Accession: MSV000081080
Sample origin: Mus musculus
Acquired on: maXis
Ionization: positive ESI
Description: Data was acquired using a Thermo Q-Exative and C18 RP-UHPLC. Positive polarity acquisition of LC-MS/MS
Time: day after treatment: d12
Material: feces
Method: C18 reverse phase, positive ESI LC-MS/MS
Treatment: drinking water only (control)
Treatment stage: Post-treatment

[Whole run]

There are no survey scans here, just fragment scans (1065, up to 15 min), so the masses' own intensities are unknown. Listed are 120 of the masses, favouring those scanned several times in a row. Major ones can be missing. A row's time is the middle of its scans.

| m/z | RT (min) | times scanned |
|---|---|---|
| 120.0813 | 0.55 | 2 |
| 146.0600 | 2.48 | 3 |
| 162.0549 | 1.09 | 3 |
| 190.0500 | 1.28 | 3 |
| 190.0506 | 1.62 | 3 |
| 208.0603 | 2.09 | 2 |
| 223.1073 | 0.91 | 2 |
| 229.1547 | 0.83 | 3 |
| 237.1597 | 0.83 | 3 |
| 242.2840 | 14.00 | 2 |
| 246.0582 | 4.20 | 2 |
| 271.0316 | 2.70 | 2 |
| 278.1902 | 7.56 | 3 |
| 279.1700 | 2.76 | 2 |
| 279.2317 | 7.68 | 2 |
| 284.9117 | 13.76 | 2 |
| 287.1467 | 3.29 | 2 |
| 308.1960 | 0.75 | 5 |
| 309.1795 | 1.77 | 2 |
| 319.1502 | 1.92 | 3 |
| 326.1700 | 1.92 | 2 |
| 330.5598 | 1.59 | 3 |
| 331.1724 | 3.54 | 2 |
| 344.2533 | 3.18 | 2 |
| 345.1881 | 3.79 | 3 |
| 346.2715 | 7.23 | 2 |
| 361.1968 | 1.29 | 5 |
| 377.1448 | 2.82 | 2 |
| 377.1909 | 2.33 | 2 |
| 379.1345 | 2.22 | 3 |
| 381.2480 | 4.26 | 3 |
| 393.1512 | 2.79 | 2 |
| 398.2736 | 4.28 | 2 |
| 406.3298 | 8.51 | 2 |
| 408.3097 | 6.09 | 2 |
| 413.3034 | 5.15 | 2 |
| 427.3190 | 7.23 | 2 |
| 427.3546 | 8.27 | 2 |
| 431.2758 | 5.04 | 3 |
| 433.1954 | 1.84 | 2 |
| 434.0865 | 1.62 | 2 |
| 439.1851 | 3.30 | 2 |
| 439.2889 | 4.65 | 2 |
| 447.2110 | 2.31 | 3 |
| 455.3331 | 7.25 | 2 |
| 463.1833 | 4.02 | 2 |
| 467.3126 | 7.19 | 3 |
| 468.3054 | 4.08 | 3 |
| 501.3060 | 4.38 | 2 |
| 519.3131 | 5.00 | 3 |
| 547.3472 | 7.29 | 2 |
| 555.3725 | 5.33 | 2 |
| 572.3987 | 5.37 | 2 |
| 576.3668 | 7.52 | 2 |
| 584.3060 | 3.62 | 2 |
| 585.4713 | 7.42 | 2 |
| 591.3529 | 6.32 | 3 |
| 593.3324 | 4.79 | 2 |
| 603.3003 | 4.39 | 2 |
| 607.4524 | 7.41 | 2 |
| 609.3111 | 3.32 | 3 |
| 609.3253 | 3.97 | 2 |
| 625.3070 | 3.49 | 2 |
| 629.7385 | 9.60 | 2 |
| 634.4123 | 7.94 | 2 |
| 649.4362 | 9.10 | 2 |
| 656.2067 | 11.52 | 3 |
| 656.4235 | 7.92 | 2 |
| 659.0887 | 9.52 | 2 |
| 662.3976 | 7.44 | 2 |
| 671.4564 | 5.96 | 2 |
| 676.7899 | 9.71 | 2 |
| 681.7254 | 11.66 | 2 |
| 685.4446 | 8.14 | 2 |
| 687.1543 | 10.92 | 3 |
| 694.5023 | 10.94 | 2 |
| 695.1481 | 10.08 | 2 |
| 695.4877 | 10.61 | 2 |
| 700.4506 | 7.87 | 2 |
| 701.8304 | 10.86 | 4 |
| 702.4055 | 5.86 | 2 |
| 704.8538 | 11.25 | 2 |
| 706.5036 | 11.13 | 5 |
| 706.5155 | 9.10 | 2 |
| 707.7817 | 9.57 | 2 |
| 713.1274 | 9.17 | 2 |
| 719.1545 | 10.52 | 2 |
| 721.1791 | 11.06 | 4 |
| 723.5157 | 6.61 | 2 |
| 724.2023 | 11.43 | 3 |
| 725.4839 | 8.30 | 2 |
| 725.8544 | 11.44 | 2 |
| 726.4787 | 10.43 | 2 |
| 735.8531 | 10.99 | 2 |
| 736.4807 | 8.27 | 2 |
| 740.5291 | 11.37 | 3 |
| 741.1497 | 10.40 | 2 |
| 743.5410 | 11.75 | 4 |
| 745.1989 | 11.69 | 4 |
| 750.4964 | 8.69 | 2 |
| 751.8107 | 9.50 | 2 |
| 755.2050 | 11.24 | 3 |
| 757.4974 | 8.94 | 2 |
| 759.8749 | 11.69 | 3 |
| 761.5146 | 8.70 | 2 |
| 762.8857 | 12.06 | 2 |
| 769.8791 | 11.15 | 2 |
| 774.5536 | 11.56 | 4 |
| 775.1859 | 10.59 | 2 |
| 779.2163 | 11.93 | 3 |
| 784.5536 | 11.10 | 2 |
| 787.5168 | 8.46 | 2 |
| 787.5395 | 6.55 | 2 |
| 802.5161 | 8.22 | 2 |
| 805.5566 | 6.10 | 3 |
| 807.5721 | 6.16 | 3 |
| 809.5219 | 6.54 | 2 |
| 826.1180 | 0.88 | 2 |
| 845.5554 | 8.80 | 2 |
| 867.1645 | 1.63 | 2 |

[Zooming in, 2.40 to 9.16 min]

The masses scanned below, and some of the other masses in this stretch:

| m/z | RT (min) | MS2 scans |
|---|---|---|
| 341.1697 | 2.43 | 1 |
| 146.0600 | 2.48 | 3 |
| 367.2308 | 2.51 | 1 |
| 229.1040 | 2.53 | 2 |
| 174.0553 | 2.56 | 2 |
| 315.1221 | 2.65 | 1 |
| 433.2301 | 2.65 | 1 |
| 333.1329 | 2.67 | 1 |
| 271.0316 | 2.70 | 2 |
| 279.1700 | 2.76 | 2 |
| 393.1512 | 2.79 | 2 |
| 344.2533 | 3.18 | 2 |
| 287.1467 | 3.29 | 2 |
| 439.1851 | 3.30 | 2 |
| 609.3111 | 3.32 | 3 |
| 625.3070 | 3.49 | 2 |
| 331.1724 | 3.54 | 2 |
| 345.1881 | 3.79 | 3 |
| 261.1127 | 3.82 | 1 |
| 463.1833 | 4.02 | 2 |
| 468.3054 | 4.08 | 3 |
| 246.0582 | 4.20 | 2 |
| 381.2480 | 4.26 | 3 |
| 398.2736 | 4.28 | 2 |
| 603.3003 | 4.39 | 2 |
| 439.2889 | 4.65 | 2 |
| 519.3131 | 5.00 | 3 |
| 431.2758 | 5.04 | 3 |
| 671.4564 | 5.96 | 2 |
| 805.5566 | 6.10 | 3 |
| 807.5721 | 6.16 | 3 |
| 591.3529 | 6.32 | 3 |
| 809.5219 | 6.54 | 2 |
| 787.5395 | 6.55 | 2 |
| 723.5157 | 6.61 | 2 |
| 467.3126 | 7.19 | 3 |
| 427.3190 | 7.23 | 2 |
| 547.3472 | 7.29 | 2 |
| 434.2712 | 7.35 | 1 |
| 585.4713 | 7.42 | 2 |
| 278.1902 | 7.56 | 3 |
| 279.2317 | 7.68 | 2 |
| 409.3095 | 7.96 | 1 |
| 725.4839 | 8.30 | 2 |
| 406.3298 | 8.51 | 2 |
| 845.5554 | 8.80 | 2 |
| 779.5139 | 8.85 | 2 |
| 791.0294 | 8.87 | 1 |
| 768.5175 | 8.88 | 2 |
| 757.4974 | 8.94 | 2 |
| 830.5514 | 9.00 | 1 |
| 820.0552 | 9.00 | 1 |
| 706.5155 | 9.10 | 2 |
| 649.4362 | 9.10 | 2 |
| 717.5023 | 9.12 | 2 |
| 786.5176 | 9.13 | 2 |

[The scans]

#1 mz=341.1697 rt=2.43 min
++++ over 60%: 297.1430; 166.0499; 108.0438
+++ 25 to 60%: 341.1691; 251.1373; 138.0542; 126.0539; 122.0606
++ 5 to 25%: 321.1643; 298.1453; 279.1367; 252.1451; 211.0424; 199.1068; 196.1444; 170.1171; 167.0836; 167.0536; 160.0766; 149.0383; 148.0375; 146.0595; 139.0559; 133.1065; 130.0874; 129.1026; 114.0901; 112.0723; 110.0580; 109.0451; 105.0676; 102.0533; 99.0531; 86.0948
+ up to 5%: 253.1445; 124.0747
By mass alone: 129.1026 C6H13N2O+, 122.0606 C7H8NO+.

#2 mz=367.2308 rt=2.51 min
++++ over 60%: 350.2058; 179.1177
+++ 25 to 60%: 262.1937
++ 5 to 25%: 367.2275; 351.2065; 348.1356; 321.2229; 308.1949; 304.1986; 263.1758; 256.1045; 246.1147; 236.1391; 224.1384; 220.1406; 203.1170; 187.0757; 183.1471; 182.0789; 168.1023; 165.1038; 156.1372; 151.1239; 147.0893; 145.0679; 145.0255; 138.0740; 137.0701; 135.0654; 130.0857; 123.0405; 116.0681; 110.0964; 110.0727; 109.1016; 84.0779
Ion formula probably C16H32N4NaO4+. (p = 0.50).
Peak formulas, by exact mass:
  109.1016 C8H13+
  110.0964 C7H12N+
  130.0857 C6H12NO2+
  137.0701 C7H9N2O+
  147.0893 C7H12N2Na+
  156.1372 C9H18NO+
  168.1023 C9H14NO2+
  179.1177 C10H15N2O+
  182.0789 C7H13NNaO3+
  183.1471 C8H20N2NaO+
  187.0757 C12H11O2+
  220.1406 C10H19N3NaO+
  224.1384 C11H18N3O2+
  263.1758 C15H23N2O2+
  304.1986 C15H27N3NaO2+ (loss of CH5NO2)
  350.2058 C16H29N3NaO4+ (loss of NH3)
  367.2275 precursor

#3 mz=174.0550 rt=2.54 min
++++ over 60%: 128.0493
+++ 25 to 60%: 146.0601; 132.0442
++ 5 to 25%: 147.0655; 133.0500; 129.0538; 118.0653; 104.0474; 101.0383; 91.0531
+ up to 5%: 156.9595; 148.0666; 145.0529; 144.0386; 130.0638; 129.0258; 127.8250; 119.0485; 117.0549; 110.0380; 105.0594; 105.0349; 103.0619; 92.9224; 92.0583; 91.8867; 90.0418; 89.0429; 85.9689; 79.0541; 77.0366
Composition C10H8NO2+; not identified further. This scan alone may not settle the call. (p = 0.95).
Structure candidates for C10H7NO2 [M+H]+, most likely first:
  1-Nitroso-2-naphthol, O=Nc1c(O)ccc2ccccc12: 9%
  Quinoline-3-carboxylic acid, O=C(O)c1cnc2ccccc2c1: 4%
  other: 87%
Peak formulas, by exact mass:
  91.0531 C7H7+ (loss of C3HNO2)
  101.0383 C8H5+ (loss of C2H3NO2)
  118.0653 C8H8N+ (loss of C2O2)
  128.0493 C9H6N+ (loss of CH2O2)
  132.0442 C8H6NO+ (loss of C2H2O)
  146.0601 C9H8NO+ (loss of CO)

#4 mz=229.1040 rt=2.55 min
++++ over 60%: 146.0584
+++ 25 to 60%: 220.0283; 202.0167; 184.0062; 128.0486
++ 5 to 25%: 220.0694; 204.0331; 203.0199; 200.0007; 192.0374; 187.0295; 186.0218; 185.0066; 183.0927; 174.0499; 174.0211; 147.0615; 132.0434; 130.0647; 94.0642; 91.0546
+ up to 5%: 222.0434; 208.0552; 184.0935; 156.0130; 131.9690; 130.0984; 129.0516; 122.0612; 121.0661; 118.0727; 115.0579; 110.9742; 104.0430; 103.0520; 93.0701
Likely calcium adduct ion: CaC9H21N2S+. (p = 0.55)

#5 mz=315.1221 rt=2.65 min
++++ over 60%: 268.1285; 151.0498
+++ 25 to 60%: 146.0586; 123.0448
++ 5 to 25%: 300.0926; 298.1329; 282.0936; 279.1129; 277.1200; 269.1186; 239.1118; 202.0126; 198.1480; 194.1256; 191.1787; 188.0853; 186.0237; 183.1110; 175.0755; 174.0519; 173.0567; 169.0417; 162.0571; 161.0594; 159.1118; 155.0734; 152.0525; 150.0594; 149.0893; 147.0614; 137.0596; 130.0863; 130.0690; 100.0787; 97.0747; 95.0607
Ion formula probably C18H19O5+. This ion alone may not settle the call. Much of the strong signal is not assigned to this ion.

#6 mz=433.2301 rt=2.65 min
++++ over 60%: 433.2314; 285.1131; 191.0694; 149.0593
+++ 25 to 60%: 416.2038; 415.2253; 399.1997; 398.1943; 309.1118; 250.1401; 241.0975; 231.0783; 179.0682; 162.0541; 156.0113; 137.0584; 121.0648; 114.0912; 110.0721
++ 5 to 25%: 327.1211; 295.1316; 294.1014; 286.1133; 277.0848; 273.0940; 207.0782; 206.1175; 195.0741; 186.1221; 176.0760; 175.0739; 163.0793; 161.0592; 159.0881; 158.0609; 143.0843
Ion formula probably C23H33N2O6+. This scan alone may not settle the call. (p = 0.68).
Peak formulas, by exact mass:
  114.0912 C6H12NO+
  121.0648 C8H9O+
  143.0843 C11H11+
  149.0593 C9H9O2+
  161.0592 C10H9O2+
  162.0541 C9H8NO2+
  191.0694 C11H11O3+
  206.1175 C12H16NO2+
  241.0975 C14H13N2O2+
  285.1131 C20H15NO+•
  398.1943 C23H28NO5+ (loss of H2O + NH3)
  433.2314 precursor

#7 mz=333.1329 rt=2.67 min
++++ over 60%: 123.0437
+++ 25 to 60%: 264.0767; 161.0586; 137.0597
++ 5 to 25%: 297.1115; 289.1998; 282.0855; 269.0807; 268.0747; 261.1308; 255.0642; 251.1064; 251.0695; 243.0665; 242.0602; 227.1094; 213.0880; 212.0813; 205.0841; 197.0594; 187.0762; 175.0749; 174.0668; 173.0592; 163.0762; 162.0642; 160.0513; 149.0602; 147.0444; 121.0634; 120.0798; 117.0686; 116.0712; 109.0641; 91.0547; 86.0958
Precursor loses C6H10O4 to 187.0762. By mass alone: 120.0798 C8H10N+, 116.0712 C5H10NO2+, 91.0547 C7H7+, 86.0958 C5H12N+.

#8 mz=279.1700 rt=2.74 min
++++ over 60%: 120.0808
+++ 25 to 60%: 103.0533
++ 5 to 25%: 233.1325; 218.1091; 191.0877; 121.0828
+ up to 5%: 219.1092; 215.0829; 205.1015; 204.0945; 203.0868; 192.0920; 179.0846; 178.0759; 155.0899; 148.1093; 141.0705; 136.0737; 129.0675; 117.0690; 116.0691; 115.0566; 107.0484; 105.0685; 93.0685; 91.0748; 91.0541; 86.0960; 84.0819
[M+H]+ of C15H22N2O3; a weak lead is Phenylalanylisoleucine, CCC(C)C(NC(=O)C(N)Cc1ccccc1)C(=O)O or something close to it. (p = 0.68). Likely class: Carboxylic acids and derivatives.
Peak formulas, by exact mass:
  103.0533 C8H7+
  117.0690 C9H9+
  120.0808 C8H10N+

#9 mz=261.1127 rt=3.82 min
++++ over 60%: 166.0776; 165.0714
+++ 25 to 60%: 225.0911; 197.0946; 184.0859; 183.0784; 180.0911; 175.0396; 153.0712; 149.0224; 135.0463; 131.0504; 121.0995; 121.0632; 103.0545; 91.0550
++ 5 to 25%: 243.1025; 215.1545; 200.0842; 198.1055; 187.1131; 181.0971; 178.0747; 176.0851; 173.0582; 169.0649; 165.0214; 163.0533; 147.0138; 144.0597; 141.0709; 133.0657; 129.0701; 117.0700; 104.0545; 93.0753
Composition C15H17O4+; not identified further. This scan alone may not settle the call.

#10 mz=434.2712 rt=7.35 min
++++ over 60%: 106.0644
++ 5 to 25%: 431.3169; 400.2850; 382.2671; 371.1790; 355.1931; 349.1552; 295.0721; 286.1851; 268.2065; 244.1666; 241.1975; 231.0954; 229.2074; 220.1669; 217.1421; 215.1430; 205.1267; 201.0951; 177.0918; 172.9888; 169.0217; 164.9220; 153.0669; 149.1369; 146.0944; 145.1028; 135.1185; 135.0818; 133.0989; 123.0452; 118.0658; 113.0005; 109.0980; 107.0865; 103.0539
Precursor loses H2S to 400.2850. By mass alone: 106.0644 C7H8N+, 103.0539 C8H7+.

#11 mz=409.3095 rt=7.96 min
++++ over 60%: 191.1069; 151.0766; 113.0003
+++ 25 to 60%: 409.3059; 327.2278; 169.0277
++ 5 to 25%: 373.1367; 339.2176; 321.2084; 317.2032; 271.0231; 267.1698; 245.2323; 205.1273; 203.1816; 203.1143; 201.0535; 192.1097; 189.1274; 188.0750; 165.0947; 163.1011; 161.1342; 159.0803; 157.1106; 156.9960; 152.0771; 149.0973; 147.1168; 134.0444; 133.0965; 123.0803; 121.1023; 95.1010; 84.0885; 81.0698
By mass alone: 147.1168 C11H15+, 133.0965 C5H13N2O2+, 123.0803 C8H11O+, 81.0698 C6H9+.

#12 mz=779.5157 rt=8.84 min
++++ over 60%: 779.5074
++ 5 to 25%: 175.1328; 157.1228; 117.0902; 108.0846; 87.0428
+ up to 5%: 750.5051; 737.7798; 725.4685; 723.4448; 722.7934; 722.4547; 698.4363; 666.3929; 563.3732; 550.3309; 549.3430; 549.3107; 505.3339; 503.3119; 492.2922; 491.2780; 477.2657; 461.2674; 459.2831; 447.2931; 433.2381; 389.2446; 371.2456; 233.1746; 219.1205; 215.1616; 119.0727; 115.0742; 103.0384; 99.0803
By mass alone: 157.1228 C9H17O2+, 103.0384 C4H7O3+, 99.0803 C6H11O+.

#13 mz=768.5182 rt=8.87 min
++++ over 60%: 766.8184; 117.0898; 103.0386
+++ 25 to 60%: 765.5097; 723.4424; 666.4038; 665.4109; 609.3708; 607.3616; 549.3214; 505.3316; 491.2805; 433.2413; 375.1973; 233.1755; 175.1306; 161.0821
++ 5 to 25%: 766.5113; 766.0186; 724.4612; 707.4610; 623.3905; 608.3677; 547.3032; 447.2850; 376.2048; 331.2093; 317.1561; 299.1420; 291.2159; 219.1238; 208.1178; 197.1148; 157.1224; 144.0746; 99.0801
By mass alone: 157.1224 C9H17O2+, 103.0386 C4H7O3+.

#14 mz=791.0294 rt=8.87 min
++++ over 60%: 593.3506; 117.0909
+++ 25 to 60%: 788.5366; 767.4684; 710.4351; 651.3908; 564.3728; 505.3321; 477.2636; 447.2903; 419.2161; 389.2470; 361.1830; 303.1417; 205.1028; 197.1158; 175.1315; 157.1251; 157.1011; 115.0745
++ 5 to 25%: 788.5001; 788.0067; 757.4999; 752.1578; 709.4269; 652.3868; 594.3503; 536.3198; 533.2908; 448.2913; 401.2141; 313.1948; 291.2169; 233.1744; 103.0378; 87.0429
By mass alone: 157.1011 C12H13+, 117.0909 C6H13O2+.

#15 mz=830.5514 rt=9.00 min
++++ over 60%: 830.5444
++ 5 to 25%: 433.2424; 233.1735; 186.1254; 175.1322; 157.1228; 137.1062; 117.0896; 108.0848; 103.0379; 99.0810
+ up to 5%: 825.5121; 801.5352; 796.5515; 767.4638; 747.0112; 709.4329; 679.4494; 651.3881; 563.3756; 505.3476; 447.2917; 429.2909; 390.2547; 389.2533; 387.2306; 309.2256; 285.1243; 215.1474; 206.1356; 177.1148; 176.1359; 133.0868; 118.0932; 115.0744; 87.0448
By mass alone: 157.1228 C9H17O2+, 99.0810 C6H11O+.

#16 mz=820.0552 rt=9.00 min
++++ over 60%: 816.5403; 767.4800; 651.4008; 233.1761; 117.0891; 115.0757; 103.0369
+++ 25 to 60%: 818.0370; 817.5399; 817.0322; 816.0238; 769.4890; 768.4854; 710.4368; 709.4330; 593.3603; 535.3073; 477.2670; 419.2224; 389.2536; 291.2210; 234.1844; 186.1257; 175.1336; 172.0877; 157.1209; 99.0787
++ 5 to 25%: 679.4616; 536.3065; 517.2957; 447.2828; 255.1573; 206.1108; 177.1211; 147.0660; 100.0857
By mass alone: 115.0757 C6H11O2+.

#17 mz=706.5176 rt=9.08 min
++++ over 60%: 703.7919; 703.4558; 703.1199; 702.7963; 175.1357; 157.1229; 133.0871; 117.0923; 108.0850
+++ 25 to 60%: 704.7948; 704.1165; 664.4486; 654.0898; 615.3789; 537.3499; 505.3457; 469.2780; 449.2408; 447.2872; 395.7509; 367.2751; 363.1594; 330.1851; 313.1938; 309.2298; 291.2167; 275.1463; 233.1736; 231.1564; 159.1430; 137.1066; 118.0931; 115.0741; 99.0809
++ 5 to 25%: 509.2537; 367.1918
By mass alone: 137.1066 C8H13N2+, 99.0809 C6H11O+.

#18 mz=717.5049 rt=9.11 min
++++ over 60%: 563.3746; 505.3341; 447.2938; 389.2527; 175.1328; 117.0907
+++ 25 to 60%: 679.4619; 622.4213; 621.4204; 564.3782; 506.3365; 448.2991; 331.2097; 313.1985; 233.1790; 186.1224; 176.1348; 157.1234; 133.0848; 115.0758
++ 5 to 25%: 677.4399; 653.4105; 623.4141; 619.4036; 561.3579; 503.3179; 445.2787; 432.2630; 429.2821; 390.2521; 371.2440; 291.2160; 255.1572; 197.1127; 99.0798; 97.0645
By mass alone: 115.0758 C6H11O2+, 97.0645 C6H9O+.

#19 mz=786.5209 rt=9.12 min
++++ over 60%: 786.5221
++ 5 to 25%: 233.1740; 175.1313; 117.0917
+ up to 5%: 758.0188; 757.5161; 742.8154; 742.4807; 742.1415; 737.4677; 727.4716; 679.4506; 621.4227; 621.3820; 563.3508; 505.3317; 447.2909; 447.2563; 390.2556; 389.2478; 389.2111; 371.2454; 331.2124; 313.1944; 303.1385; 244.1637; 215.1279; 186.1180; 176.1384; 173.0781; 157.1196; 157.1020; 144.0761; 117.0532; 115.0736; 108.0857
By mass alone: 144.0761 C5H10N3O2+.

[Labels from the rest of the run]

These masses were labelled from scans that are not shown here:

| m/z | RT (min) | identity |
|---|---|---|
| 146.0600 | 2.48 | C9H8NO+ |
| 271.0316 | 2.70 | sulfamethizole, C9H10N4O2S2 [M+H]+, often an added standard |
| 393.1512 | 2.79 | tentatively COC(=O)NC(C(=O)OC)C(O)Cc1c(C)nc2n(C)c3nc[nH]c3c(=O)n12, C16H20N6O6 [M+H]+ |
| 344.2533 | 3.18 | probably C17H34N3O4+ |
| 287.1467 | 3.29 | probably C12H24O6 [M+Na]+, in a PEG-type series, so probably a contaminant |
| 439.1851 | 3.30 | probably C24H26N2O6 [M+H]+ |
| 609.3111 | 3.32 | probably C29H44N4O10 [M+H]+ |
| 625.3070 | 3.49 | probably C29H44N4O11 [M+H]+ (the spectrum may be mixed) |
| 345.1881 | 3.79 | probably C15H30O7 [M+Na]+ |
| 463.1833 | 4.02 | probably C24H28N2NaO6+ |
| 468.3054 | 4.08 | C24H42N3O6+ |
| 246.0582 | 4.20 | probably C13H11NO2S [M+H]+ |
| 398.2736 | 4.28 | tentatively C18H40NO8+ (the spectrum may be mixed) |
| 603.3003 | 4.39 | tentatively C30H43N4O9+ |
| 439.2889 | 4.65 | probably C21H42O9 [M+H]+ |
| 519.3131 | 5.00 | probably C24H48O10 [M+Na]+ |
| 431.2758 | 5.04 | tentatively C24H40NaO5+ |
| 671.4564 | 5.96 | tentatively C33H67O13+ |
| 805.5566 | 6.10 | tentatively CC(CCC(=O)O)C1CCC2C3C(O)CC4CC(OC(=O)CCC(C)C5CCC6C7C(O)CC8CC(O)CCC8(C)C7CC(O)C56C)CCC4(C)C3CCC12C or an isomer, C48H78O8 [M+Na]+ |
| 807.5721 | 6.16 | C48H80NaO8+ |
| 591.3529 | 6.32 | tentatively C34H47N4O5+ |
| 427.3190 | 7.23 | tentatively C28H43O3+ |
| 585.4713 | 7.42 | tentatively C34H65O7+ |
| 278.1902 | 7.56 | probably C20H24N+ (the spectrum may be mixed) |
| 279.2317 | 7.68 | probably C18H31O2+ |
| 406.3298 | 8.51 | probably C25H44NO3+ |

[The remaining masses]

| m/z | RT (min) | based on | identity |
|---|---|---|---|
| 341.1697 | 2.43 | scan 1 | not assigned |
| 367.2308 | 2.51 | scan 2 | tentatively C16H32N4NaO4+ |
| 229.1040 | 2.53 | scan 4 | probably a calcium adduct ion |
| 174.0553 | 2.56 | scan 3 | probably C10H8NO2+ |
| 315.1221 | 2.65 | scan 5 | tentatively C18H19O5+ (the spectrum may be mixed) |
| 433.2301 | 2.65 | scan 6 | tentatively C23H33N2O6+ |
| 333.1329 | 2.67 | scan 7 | not assigned |
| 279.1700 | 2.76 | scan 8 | tentatively Phenylalanylisoleucine or an isomer, C15H22N2O3 [M+H]+ |
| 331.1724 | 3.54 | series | likely a PEG-type polymer or detergent, in a series 44.026 Da apart in neutral mass |
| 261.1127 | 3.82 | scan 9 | probably C15H17O4+ |
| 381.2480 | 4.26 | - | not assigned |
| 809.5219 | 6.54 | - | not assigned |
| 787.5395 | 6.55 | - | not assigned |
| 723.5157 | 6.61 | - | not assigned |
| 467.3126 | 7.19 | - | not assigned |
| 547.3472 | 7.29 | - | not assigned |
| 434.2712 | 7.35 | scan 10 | not assigned |
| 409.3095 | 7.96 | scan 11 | not assigned |
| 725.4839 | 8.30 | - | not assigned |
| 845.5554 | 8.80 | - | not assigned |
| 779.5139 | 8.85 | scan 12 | not assigned |
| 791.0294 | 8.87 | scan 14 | not assigned |
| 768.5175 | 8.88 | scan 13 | not assigned |
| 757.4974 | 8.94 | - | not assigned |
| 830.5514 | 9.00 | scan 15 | not assigned |
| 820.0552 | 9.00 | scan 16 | not assigned |
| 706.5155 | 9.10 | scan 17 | not assigned |
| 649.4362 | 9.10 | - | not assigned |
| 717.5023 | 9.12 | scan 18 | not assigned |
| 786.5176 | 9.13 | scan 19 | not assigned |